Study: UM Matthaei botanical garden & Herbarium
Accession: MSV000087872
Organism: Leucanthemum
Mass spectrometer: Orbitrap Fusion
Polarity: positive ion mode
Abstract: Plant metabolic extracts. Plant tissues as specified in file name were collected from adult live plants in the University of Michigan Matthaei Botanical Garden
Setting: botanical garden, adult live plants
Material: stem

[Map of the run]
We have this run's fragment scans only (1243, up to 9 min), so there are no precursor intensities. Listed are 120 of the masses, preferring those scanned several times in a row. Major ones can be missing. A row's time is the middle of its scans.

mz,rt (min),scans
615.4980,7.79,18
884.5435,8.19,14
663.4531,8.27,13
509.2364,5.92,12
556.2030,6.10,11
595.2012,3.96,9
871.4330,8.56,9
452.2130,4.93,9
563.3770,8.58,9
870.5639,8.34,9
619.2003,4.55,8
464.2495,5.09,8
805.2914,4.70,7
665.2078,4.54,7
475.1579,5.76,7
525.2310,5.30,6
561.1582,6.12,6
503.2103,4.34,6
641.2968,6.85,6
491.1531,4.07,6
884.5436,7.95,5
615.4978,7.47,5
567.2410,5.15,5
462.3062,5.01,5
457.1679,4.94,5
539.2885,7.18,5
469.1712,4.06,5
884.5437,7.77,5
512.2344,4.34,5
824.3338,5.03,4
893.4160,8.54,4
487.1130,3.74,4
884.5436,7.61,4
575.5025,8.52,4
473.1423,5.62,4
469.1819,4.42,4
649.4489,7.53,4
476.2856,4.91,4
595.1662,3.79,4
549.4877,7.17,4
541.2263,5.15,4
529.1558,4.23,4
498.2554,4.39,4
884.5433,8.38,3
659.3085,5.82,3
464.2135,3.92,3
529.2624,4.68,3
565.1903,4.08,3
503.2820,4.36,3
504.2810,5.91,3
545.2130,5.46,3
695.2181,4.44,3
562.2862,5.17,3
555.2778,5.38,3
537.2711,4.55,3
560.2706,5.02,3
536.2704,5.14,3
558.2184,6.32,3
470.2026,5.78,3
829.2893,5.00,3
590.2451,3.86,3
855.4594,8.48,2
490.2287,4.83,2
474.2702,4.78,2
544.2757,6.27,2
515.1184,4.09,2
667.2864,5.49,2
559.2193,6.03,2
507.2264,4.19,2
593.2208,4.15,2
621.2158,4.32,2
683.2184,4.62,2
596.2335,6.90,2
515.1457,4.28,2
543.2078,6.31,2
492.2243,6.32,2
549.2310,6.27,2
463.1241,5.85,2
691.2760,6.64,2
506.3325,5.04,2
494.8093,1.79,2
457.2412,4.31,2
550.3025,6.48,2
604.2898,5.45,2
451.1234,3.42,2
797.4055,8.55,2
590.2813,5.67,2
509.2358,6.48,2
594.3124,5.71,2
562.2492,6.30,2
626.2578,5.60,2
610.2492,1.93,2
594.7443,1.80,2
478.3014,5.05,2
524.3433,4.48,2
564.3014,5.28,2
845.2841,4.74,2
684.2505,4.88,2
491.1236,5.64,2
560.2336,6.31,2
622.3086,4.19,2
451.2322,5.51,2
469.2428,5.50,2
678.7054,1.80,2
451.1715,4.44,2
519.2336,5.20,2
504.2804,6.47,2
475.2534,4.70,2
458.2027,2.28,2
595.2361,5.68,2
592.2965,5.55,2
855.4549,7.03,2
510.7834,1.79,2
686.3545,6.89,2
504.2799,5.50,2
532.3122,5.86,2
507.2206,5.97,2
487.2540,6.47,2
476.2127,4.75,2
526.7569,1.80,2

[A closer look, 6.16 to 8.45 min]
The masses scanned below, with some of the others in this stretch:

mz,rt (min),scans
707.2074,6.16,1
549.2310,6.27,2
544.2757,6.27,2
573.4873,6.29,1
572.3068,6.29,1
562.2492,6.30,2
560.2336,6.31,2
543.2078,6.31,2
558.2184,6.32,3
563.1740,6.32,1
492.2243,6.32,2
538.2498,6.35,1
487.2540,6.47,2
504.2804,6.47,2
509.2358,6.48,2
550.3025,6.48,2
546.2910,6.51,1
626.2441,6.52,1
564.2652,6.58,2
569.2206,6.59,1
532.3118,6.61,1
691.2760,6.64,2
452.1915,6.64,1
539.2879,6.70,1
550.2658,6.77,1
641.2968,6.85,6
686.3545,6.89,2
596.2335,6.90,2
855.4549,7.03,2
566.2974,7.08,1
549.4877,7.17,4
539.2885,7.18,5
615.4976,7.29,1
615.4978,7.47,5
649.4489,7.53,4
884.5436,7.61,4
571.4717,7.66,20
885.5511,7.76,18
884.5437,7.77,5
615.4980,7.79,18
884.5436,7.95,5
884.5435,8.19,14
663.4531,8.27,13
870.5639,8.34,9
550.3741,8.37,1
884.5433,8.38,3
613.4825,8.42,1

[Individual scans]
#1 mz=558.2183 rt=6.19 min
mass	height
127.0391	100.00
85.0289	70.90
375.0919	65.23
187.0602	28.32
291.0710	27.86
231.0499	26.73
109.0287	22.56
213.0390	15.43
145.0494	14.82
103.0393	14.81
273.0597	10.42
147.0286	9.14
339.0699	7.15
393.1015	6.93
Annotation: C25H36NO13+; most likely C25H32O13 as [M+NH4]+. No structure assigned.
Fragment ions:
85.0289: C4H5O2+
103.0393: C4H7O3+
109.0287: C6H5O2+
127.0391: C6H7O3+
145.0494: C6H9O4+
147.0286: C5H7O5+
187.0602: C8H11O5+
213.0390: C9H9O6+
231.0499: C9H11O7+
273.0597: C11H13O8+
291.0710: C11H15O9+
339.0699: C15H15O9+
375.0919: C15H19O11+
393.1015: C15H21O12+

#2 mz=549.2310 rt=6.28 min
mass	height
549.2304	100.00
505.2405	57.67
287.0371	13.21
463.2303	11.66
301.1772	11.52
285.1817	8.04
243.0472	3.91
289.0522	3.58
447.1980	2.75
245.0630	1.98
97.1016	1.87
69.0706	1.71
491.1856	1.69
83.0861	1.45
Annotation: C26H38NaO11+; most likely C26H38O11 as [M+Na]+. No structure assigned.
Fragment ions:
243.0472: C8H12NaO7+
285.1817: C17H26NaO2+
287.0371: C9H12NaO9+
289.0522: C9H14NaO9+
301.1772: C17H26NaO3+
447.1980: C22H32NaO8+
463.2303: C23H36NaO8+
505.2405: C25H38NaO9+
549.2304: C26H38NaO11+ (precursor)

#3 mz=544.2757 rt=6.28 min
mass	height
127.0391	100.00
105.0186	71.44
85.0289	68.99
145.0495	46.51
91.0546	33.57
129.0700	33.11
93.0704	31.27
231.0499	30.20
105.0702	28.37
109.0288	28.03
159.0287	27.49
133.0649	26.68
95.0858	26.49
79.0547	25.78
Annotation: Appears at about the same time as scan 2, and the two masses fit one molecule, C26H38O11, as [M+Na]+ there and [M+NH4]+ here. So this ion is probably C26H42NO11+.
Fragment ions:
79.0547: C6H7+
85.0289: C4H5O2+
91.0546: C7H7+
93.0704: C7H9+
95.0858: C7H11+
105.0186: C3H5O4+
105.0702: C8H9+
109.0288: C6H5O2+
127.0391: C6H7O3+
129.0700: C10H9+
133.0649: C9H9O+
145.0495: C6H9O4+
159.0287: C6H7O5+
231.0499: C9H11O7+

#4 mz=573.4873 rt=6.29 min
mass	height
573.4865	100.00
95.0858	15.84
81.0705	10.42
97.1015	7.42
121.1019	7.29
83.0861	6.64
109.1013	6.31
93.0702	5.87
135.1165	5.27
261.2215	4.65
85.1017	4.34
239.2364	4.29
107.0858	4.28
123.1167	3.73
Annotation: The ion is C37H65O4+. Likely class: Glycerolipids.
Fragment ions:
81.0705: C6H9+
83.0861: C6H11+
85.1017: C6H13+
93.0702: C7H9+
95.0858: C7H11+
97.1015: C7H13+
107.0858: C8H11+
109.1013: C8H13+
121.1019: C9H13+
123.1167: C9H15+
135.1165: C10H15+
239.2364: C16H31O+
261.2215: C18H29O+
573.4865: C37H65O4+ (precursor)

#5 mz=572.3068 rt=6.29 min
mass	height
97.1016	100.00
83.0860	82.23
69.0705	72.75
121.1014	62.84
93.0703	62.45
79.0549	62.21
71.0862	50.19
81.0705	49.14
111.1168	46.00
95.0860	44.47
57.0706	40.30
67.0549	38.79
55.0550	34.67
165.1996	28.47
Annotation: Ranked ion formulas (unconfirmed): C28H46NO11+ 0.81. If C28H46NO11+: peaks explained: 121.1014 C9H13+, 111.1168 C8H15+, 97.1016 C7H13+, 95.0860 C7H11+, 93.0703 C7H9+, 83.0860 C6H11+, 81.0705 C6H9+, 79.0549 C6H7+, 71.0862 C5H11+, 69.0705 C5H9+, 67.0549 C5H7+, 57.0706 C4H9+, 55.0550 C4H7+. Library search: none.

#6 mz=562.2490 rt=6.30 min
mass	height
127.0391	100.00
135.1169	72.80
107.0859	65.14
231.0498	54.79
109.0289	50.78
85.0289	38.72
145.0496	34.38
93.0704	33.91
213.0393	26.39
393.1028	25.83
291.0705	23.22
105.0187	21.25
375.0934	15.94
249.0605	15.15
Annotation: C25H40NO13+; most likely C25H36O13 as [M+NH4]+. No structure assigned. Likely class: Prenol lipids.
Fragment ions:
85.0289: C4H5O2+
93.0704: C7H9+
105.0187: C3H5O4+
107.0859: C8H11+
109.0289: C6H5O2+
127.0391: C6H7O3+
135.1169: C10H15+
145.0496: C6H9O4+
213.0393: C9H9O6+
231.0498: C9H11O7+
249.0605: C9H13O8+
291.0705: C11H15O9+
375.0934: C15H19O11+
393.1028: C15H21O12+

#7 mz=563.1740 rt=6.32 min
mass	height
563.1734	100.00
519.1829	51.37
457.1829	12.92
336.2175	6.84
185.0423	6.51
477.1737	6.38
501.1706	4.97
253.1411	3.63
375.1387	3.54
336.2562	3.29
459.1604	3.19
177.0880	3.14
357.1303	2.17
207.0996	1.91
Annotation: Comes out with scan 1, and together they fit one molecule, C25H32O13, as [M+NH4]+ there and [M+Na]+ here. The ion is then C25H32NaO13+.
Fragment ions:
177.0880: C9H14NaO2+
185.0423: C6H10NaO5+
253.1411: C12H22NaO4+
357.1303: C18H22NaO6+
457.1829: C23H30NaO8+
477.1737: C22H30NaO10+
519.1829: C24H32NaO11+
563.1734: C25H32NaO13+ (precursor)

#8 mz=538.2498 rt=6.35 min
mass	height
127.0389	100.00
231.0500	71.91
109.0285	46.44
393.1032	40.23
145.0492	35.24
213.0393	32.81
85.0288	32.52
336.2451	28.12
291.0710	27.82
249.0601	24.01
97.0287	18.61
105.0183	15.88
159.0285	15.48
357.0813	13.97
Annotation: C23H40NO13+; most likely C23H36O13 as [M+NH4]+. No structure assigned.
Fragment ions:
85.0288: C4H5O2+
97.0287: C5H5O2+
105.0183: C3H5O4+
109.0285: C6H5O2+
127.0389: C6H7O3+
145.0492: C6H9O4+
159.0285: C6H7O5+
213.0393: C9H9O6+
231.0500: C9H11O7+
249.0601: C9H13O8+
291.0710: C11H15O9+
393.1032: C15H21O12+

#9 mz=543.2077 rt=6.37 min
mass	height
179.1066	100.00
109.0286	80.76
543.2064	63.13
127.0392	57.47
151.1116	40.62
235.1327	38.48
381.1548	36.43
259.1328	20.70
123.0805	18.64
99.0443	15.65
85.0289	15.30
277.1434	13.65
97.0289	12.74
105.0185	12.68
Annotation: The ion is C25H35O13+.
Fragment ions:
85.0289: C4H5O2+
97.0289: C5H5O2+
99.0443: C5H7O2+
105.0185: C3H5O4+
109.0286: C6H5O2+
123.0805: C8H11O+
127.0392: C6H7O3+
151.1116: C10H15O+
179.1066: C11H15O2+
235.1327: C14H19O3+
259.1328: C16H19O3+
277.1434: C16H21O4+
381.1548: C19H25O8+
543.2064: C25H35O13+ (precursor)

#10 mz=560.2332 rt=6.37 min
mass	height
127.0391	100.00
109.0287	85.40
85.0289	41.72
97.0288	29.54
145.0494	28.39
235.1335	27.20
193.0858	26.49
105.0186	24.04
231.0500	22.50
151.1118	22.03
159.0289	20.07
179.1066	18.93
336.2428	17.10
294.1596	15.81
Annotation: C25H38NO13+; most likely C25H34O13 as [M+NH4]+. No structure assigned.
Fragment ions:
85.0289: C4H5O2+
97.0288: C5H5O2+
105.0186: C3H5O4+
109.0287: C6H5O2+
127.0391: C6H7O3+
145.0494: C6H9O4+
151.1118: C10H15O+
159.0289: C6H7O5+
179.1066: C11H15O2+
193.0858: C11H13O3+
231.0500: C9H11O7+
235.1335: C14H19O3+

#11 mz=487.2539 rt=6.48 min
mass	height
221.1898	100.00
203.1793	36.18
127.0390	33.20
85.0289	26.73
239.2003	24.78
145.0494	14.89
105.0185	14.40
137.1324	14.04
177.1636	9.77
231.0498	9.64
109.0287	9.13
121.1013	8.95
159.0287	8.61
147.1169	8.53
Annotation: The ion is C24H39O10+.
Fragment ions:
85.0289: C4H5O2+
105.0185: C3H5O4+
109.0287: C6H5O2+
121.1013: C9H13+
127.0390: C6H7O3+
137.1324: C10H17+
145.0494: C6H9O4+
147.1169: C11H15+
159.0287: C6H7O5+
177.1636: C13H21+
203.1793: C15H23+
221.1898: C15H25O+
231.0498: C9H11O7+
239.2003: C15H27O2+

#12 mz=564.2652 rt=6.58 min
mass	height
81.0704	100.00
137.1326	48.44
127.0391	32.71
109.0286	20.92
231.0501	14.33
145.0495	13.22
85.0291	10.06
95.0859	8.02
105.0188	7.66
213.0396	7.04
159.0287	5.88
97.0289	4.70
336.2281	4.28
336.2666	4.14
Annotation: C25H42NO13+; most likely C25H38O13 as [M+NH4]+. No structure assigned.
Fragment ions:
81.0704: C6H9+
85.0291: C4H5O2+
95.0859: C7H11+
97.0289: C5H5O2+
105.0188: C3H5O4+
109.0286: C6H5O2+
127.0391: C6H7O3+
137.1326: C10H17+
145.0495: C6H9O4+
159.0287: C6H7O5+
213.0396: C9H9O6+
231.0501: C9H11O7+

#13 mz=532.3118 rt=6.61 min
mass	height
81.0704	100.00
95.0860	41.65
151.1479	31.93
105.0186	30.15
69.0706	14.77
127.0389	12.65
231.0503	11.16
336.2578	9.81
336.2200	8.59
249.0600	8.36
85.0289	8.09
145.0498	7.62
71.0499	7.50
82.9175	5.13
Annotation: C26H46NO10+; most likely C26H42O10 as [M+NH4]+. No structure assigned.
Fragment ions:
69.0706: C5H9+
71.0499: C4H7O+
81.0704: C6H9+
85.0289: C4H5O2+
95.0860: C7H11+
105.0186: C3H5O4+
127.0389: C6H7O3+
145.0498: C6H9O4+
151.1479: C11H19+
231.0503: C9H11O7+
249.0600: C9H13O8+

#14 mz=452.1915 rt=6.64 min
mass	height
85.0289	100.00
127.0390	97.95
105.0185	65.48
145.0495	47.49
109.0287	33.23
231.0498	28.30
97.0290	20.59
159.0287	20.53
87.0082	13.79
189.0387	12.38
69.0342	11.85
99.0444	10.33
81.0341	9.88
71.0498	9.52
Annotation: C22H30NO9+; most likely C22H26O9 as [M+NH4]+. No structure assigned.
Fragment ions:
69.0342: C4H5O+
71.0498: C4H7O+
81.0341: C5H5O+
85.0289: C4H5O2+
87.0082: C3H3O3+
97.0290: C5H5O2+
99.0444: C5H7O2+
105.0185: C3H5O4+
109.0287: C6H5O2+
127.0390: C6H7O3+
145.0495: C6H9O4+
159.0287: C6H7O5+
189.0387: C7H9O6+
231.0498: C9H11O7+

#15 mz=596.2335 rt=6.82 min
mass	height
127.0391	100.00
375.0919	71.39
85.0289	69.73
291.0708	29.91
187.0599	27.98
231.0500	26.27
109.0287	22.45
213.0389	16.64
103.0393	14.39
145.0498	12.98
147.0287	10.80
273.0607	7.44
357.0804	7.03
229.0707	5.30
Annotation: C28H38NO13+; most likely C28H34O13 as [M+NH4]+. No structure assigned.
Fragment ions:
85.0289: C4H5O2+
103.0393: C4H7O3+
109.0287: C6H5O2+
127.0391: C6H7O3+
145.0498: C6H9O4+
147.0287: C5H7O5+
187.0599: C8H11O5+
213.0389: C9H9O6+
229.0707: C10H13O6+
231.0500: C9H11O7+
273.0607: C11H13O8+
291.0708: C11H15O9+
357.0804: C15H17O10+
375.0919: C15H19O11+

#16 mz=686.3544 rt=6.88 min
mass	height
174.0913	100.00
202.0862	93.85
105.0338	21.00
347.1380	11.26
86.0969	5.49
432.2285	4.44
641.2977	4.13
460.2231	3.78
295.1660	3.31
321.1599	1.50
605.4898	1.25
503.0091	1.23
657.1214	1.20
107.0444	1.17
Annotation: Fragments with one fitting formula: 86.0969 C5H12N+. Ranked ion formulas (unconfirmed): C37H52NO11+ 0.39. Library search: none.

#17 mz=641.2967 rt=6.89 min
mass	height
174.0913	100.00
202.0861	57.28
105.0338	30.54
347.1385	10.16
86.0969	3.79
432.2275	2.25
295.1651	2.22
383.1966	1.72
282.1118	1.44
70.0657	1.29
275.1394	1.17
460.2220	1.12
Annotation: C36H41N4O7+; most likely C36H40N4O7 as [M+H]+. No structure assigned.
Fragment ions:
105.0338: C7H5O+
174.0913: C11H12NO+
202.0861: C12H12NO2+
347.1385: C21H19N2O3+

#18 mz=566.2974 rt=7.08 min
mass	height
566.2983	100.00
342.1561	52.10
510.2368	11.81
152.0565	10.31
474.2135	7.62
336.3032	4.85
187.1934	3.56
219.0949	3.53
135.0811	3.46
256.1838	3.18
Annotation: Tentative composition C29H44NO10+. A better scan would help confirm this.
Fragment ions:
135.0811: C9H11O+
342.1561: C16H24NO7+
566.2983: C29H44NO10+ (precursor)

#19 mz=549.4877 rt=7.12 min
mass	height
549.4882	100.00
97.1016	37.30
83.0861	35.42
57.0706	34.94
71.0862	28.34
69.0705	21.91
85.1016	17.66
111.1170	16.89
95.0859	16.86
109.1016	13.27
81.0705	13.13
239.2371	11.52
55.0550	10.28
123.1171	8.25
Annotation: The ion is C35H65O4+.
Fragment ions:
55.0550: C4H7+
57.0706: C4H9+
69.0705: C5H9+
71.0862: C5H11+
81.0705: C6H9+
83.0861: C6H11+
85.1016: C6H13+
95.0859: C7H11+
97.1016: C7H13+
109.1016: C8H13+
111.1170: C8H15+
123.1171: C9H15+
239.2371: C16H31O+
549.4882: C35H65O4+ (precursor)

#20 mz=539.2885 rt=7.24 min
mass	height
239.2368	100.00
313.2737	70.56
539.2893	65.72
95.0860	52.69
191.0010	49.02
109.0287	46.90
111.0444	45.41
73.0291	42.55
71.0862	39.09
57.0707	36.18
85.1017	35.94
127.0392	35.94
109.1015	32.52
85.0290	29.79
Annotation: Tentative composition C25H47O10S+.
Fragment ions:
57.0707: C4H9+
71.0862: C5H11+
73.0291: C3H5O2+
85.0290: C4H5O2+
85.1017: C6H13+
95.0860: C7H11+
109.0287: C6H5O2+
109.1015: C8H13+
111.0444: C6H7O2+
127.0392: C6H7O3+
191.0010: C6H7O5S+
239.2368: C16H31O+
313.2737: C19H37O3+
539.2893: C25H47O10S+ (precursor)

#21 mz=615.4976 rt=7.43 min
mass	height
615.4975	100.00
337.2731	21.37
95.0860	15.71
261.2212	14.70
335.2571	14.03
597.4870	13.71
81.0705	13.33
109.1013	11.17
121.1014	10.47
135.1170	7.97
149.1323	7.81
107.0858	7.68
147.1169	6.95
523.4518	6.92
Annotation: C39H67O5+; most likely C39H66O5 as [M+H]+. No structure assigned. Likely class: Glycerolipids.
Fragment ions:
81.0705: C6H9+
95.0860: C7H11+
107.0858: C8H11+
109.1013: C8H13+
121.1014: C9H13+
135.1170: C10H15+
147.1169: C11H15+
149.1323: C11H17+
261.2212: C18H29O+
335.2571: C21H35O3+
337.2731: C21H37O3+
523.4518: C36H59O2+
597.4870: C39H65O4+
615.4975: C39H67O5+ (precursor)

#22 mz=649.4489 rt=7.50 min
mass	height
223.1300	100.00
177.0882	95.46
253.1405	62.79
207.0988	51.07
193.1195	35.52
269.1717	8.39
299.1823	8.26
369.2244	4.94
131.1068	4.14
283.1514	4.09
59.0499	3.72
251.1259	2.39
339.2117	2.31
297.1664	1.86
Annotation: Ranked ion formulas (unconfirmed): C32H66NaO11+ 0.10. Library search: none.

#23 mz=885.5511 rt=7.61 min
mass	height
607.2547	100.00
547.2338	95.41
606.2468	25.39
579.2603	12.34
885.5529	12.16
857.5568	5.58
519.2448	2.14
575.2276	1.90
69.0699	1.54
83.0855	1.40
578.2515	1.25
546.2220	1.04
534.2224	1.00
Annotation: Tentatively Pheophytin-b, C=Cc1c(C)c2cc3nc(c4c5[nH]c(cc6nc(cc1[nH]2)C(C=O)=C6CC)c(C)c5C(=O)C4C(=O)OC)C(CCC(=O)OCC=C(C)CCCC(C)CCCC(C)CCCC(C)C)C3C or a related isomer (C55H72N4O6, [M+H]+). Likely class: Tetrapyrroles and derivatives.
Fragment ions:
547.2338: C33H31N4O4+
579.2603: C34H35N4O5+
606.2468: C35H34N4O6+•
607.2547: C35H35N4O6+
857.5568: C54H73N4O5+
885.5529: C55H73N4O6+ (precursor)

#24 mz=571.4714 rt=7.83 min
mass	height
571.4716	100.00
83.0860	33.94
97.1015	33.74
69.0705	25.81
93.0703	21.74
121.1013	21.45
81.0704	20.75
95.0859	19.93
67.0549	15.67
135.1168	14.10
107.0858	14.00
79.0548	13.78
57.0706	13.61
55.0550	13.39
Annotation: Tentative composition C37H63O4+.
Fragment ions:
55.0550: C4H7+
57.0706: C4H9+
67.0549: C5H7+
69.0705: C5H9+
79.0548: C6H7+
81.0704: C6H9+
83.0860: C6H11+
93.0703: C7H9+
95.0859: C7H11+
97.1015: C7H13+
107.0858: C8H11+
121.1013: C9H13+
135.1168: C10H15+
571.4716: C37H63O4+ (precursor)

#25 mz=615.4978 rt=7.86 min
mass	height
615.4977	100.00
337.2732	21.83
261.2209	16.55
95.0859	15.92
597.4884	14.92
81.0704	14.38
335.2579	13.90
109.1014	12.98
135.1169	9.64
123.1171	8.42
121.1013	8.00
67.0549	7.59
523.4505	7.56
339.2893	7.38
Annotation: C39H67O5+; most likely C39H66O5 as [M+H]+. No structure assigned. Likely class: Glycerolipids.
Fragment ions:
67.0549: C5H7+
81.0704: C6H9+
95.0859: C7H11+
109.1014: C8H13+
121.1013: C9H13+
123.1171: C9H15+
135.1169: C10H15+
261.2209: C18H29O+
335.2579: C21H35O3+
337.2732: C21H37O3+
339.2893: C21H39O3+
523.4505: C36H59O2+
597.4884: C39H65O4+
615.4977: C39H67O5+ (precursor)

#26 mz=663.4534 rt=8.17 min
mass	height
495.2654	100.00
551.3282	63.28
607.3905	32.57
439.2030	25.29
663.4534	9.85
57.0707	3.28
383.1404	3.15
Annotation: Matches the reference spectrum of Tris(2,4-di-tert-butylphenyl)phosphate. Formula C42H63O4P, ion [M+H]+, structure CC(C)(C)c1ccc(OP(=O)(Oc2ccc(C(C)(C)C)cc2C(C)(C)C)Oc2ccc(C(C)(C)C)cc2C(C)(C)C)c(C(C)(C)C)c1. Compound class: Organic phosphoric acids and derivatives.
Fragment ions:
383.1404: C22H24O4P+
439.2030: C26H32O4P+
495.2654: C30H40O4P+
551.3282: C34H48O4P+
607.3905: C38H56O4P+
663.4534: C42H64O4P+ (precursor)

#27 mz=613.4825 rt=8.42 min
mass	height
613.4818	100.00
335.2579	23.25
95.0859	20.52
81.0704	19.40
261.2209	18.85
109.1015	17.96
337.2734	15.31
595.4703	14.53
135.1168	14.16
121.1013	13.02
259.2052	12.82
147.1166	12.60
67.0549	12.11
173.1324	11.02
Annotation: C39H65O5+; most likely C39H64O5 as [M+H]+. No structure assigned. Likely class: Glycerolipids.
Fragment ions:
67.0549: C5H7+
81.0704: C6H9+
95.0859: C7H11+
109.1015: C8H13+
121.1013: C9H13+
135.1168: C10H15+
147.1166: C11H15+
173.1324: C13H17+
259.2052: C18H27O+
261.2209: C18H29O+
335.2579: C21H35O3+
337.2734: C21H37O3+
595.4703: C39H63O4+
613.4818: C39H65O5+ (precursor)

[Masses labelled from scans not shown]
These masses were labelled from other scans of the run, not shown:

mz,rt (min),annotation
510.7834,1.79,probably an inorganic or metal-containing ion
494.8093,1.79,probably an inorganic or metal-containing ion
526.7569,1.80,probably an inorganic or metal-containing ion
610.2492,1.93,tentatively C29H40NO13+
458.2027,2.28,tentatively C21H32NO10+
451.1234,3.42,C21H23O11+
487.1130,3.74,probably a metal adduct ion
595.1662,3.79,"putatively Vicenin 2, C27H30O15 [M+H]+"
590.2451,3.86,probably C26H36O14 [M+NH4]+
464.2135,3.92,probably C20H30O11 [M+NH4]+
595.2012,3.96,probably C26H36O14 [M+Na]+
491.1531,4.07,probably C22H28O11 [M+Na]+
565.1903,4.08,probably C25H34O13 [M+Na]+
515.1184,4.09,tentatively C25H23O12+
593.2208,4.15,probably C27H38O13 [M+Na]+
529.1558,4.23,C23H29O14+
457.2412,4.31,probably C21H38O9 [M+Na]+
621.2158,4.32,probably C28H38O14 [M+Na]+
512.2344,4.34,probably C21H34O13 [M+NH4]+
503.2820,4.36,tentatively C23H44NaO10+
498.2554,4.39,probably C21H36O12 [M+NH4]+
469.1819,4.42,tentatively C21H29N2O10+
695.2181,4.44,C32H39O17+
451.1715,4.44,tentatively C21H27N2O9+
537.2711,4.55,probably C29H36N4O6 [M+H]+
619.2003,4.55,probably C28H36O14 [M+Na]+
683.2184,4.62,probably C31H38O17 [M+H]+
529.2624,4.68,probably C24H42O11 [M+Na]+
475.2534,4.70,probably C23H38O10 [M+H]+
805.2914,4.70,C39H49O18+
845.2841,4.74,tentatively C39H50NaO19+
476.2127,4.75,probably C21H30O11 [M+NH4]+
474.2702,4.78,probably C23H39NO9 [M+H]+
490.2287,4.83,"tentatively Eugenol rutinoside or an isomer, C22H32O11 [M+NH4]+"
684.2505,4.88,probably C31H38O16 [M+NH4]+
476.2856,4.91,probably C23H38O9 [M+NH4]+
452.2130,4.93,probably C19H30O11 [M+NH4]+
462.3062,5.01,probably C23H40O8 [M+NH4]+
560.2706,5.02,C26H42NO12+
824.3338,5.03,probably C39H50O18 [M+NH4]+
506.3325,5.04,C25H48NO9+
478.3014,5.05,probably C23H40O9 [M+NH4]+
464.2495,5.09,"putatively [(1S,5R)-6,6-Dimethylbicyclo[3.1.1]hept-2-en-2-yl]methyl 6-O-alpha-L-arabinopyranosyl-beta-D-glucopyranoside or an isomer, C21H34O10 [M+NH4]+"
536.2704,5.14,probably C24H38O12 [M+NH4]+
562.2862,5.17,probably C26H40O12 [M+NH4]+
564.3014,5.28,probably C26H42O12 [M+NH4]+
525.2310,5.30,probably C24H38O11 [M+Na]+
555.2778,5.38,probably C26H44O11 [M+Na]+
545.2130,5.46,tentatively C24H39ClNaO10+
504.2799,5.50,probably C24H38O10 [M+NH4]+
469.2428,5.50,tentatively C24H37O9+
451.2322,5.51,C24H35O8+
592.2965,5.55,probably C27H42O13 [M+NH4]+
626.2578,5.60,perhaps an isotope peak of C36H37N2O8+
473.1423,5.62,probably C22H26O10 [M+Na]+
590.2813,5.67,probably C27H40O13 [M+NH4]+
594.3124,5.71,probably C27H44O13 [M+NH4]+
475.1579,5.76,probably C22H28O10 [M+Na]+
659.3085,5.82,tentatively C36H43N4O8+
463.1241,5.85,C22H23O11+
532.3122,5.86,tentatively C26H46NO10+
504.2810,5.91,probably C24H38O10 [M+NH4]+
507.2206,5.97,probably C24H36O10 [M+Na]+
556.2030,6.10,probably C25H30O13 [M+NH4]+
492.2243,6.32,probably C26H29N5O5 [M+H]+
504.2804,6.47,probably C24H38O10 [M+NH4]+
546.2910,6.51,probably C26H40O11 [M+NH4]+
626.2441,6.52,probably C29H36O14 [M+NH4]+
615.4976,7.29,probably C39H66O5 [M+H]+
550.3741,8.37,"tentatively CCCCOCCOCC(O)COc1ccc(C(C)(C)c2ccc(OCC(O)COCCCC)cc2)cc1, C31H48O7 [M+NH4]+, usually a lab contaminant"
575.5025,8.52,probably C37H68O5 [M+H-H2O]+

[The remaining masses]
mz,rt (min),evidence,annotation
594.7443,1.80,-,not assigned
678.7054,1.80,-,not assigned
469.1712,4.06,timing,probably [M+H]+ of the molecule that gives 491.1531 (C22H28O11)
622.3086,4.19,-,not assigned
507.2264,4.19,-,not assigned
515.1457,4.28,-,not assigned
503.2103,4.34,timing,probably [M+Na]+ of the molecule that gives 498.2554 (C21H36O12)
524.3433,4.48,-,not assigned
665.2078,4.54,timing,probably [M+H-H2O]+ of the molecule that gives 683.2184 (C31H38O17)
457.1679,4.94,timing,probably [M+Na]+ of the molecule that gives 452.2130 (C19H30O11)
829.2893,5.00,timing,probably [M+Na]+ of the molecule that gives 824.3338 (C39H50O18)
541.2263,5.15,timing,probably [M+Na]+ of the molecule that gives 536.2704 (C24H38O12)
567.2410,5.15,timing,probably [M+Na]+ of the molecule that gives 562.2862 (C26H40O12)
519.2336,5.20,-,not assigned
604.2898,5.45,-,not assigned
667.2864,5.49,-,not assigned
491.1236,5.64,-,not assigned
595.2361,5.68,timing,probably [M+Na]+ of the molecule that gives 590.2813 (C27H40O13)
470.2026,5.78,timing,probably [M+NH4]+ of the molecule that gives 475.1579 (C22H28O10)
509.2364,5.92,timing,probably [M+Na]+ of the molecule that gives 504.2810 (C24H38O10)
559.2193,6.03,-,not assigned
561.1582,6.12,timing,probably [M+Na]+ of the molecule that gives 556.2030 (C25H30O13)
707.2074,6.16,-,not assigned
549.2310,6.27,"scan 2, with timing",probably [M+Na]+ of the molecule that gives 544.2757 (C26H38O11)
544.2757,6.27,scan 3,probably C26H38O11 [M+NH4]+
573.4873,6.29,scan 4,C37H65O4+
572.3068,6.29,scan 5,not assigned
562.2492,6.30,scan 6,probably C25H36O13 [M+NH4]+
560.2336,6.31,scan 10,probably C25H34O13 [M+NH4]+
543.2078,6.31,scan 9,C25H35O13+
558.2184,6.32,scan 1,probably C25H32O13 [M+NH4]+
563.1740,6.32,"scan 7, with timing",probably [M+Na]+ of the molecule that gives 558.2184 (C25H32O13)
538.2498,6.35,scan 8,probably C23H36O13 [M+NH4]+
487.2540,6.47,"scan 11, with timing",probably [M+H]+ of the molecule that gives 504.2804 (C24H38O10)
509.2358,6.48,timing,probably [M+Na]+ of the molecule that gives 504.2804 (C24H38O10)
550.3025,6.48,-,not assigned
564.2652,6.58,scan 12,probably C25H38O13 [M+NH4]+
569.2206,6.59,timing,probably [M+Na]+ of the molecule that gives 564.2652 (C25H38O13)
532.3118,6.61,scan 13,probably C26H42O10 [M+NH4]+
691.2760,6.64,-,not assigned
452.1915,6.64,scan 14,probably C22H26O9 [M+NH4]+
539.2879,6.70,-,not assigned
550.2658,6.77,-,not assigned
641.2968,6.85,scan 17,probably C36H40N4O7 [M+H]+
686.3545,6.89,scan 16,not assigned
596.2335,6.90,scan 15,probably C28H34O13 [M+NH4]+
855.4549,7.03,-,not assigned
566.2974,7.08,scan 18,tentatively C29H44NO10+
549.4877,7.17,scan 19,C35H65O4+
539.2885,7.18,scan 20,tentatively C25H47O10S+
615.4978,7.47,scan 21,probably C39H66O5 [M+H]+
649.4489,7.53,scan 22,not assigned
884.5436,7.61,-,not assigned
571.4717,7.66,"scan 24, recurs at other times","tentatively C37H63O4+ (perhaps background, or a peak's tail)"
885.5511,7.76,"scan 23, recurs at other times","tentatively Pheophytin-b or an isomer, C55H72N4O6 [M+H]+ (perhaps background, or a peak's tail)"
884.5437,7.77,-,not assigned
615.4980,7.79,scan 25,probably C39H66O5 [M+H]+
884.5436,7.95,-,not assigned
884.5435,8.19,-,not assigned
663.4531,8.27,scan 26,"putatively Tris(2,4-di-tert-butylphenyl)phosphate, C42H63O4P [M+H]+, usually a lab contaminant"
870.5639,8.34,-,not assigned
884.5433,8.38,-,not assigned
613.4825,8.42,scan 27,probably C39H64O5 [M+H]+
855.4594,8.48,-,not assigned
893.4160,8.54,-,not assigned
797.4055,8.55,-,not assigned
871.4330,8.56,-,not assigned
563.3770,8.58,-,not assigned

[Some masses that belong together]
- At 4.07 min, 2 masses probably come from one molecule, C22H28O11: 491.1531 [M+Na]+ and 469.1712 [M+H]+.
- At 4.39 min, 2 masses probably come from one molecule, C21H36O12: 498.2554 [M+NH4]+ and 503.2103 [M+Na]+.
- At 4.62 min, 2 masses probably come from one molecule, C31H38O17: 683.2184 [M+H]+ and 665.2078 [M+H-H2O]+.
- At 4.93 min, 2 masses probably come from one molecule, C19H30O11: 452.2130 [M+NH4]+ and 457.1679 [M+Na]+.
- At 5.03 min, 2 masses probably come from one molecule, C39H50O18: 824.3338 [M+NH4]+ and 829.2893 [M+Na]+.
- At 5.14 min, 2 masses probably come from one molecule, C24H38O12: 536.2704 [M+NH4]+ and 541.2263 [M+Na]+.
- At 5.17 min, 2 masses probably come from one molecule, C26H40O12: 562.2862 [M+NH4]+ and 567.2410 [M+Na]+.
- At 5.67 min, 2 masses probably come from one molecule, C27H40O13: 590.2813 [M+NH4]+ and 595.2361 [M+Na]+.
- At 5.76 min, 2 masses probably come from one molecule, C22H28O10: 475.1579 [M+Na]+ and 470.2026 [M+NH4]+.
- At 5.91 min, 2 masses probably come from one molecule, C24H38O10: 504.2810 [M+NH4]+ and 509.2364 [M+Na]+.
- At 6.10 min, 2 masses probably come from one molecule, C25H30O13: 556.2030 [M+NH4]+ and 561.1582 [M+Na]+.
- At 6.27 min, 2 masses probably come from one molecule, C26H38O11: 544.2757 [M+NH4]+ and 549.2310 [M+Na]+.
- At 6.32 min, 2 masses probably come from one molecule, C25H32O13: 558.2184 [M+NH4]+ and 563.1740 [M+Na]+.
- At 6.47 min, 3 masses probably come from one molecule, C24H38O10: 504.2804 [M+NH4]+, 487.2540 [M+H]+ and 509.2358 [M+Na]+.
- At 6.58 min, 2 masses probably come from one molecule, C25H38O13: 564.2652 [M+NH4]+ and 569.2206 [M+Na]+.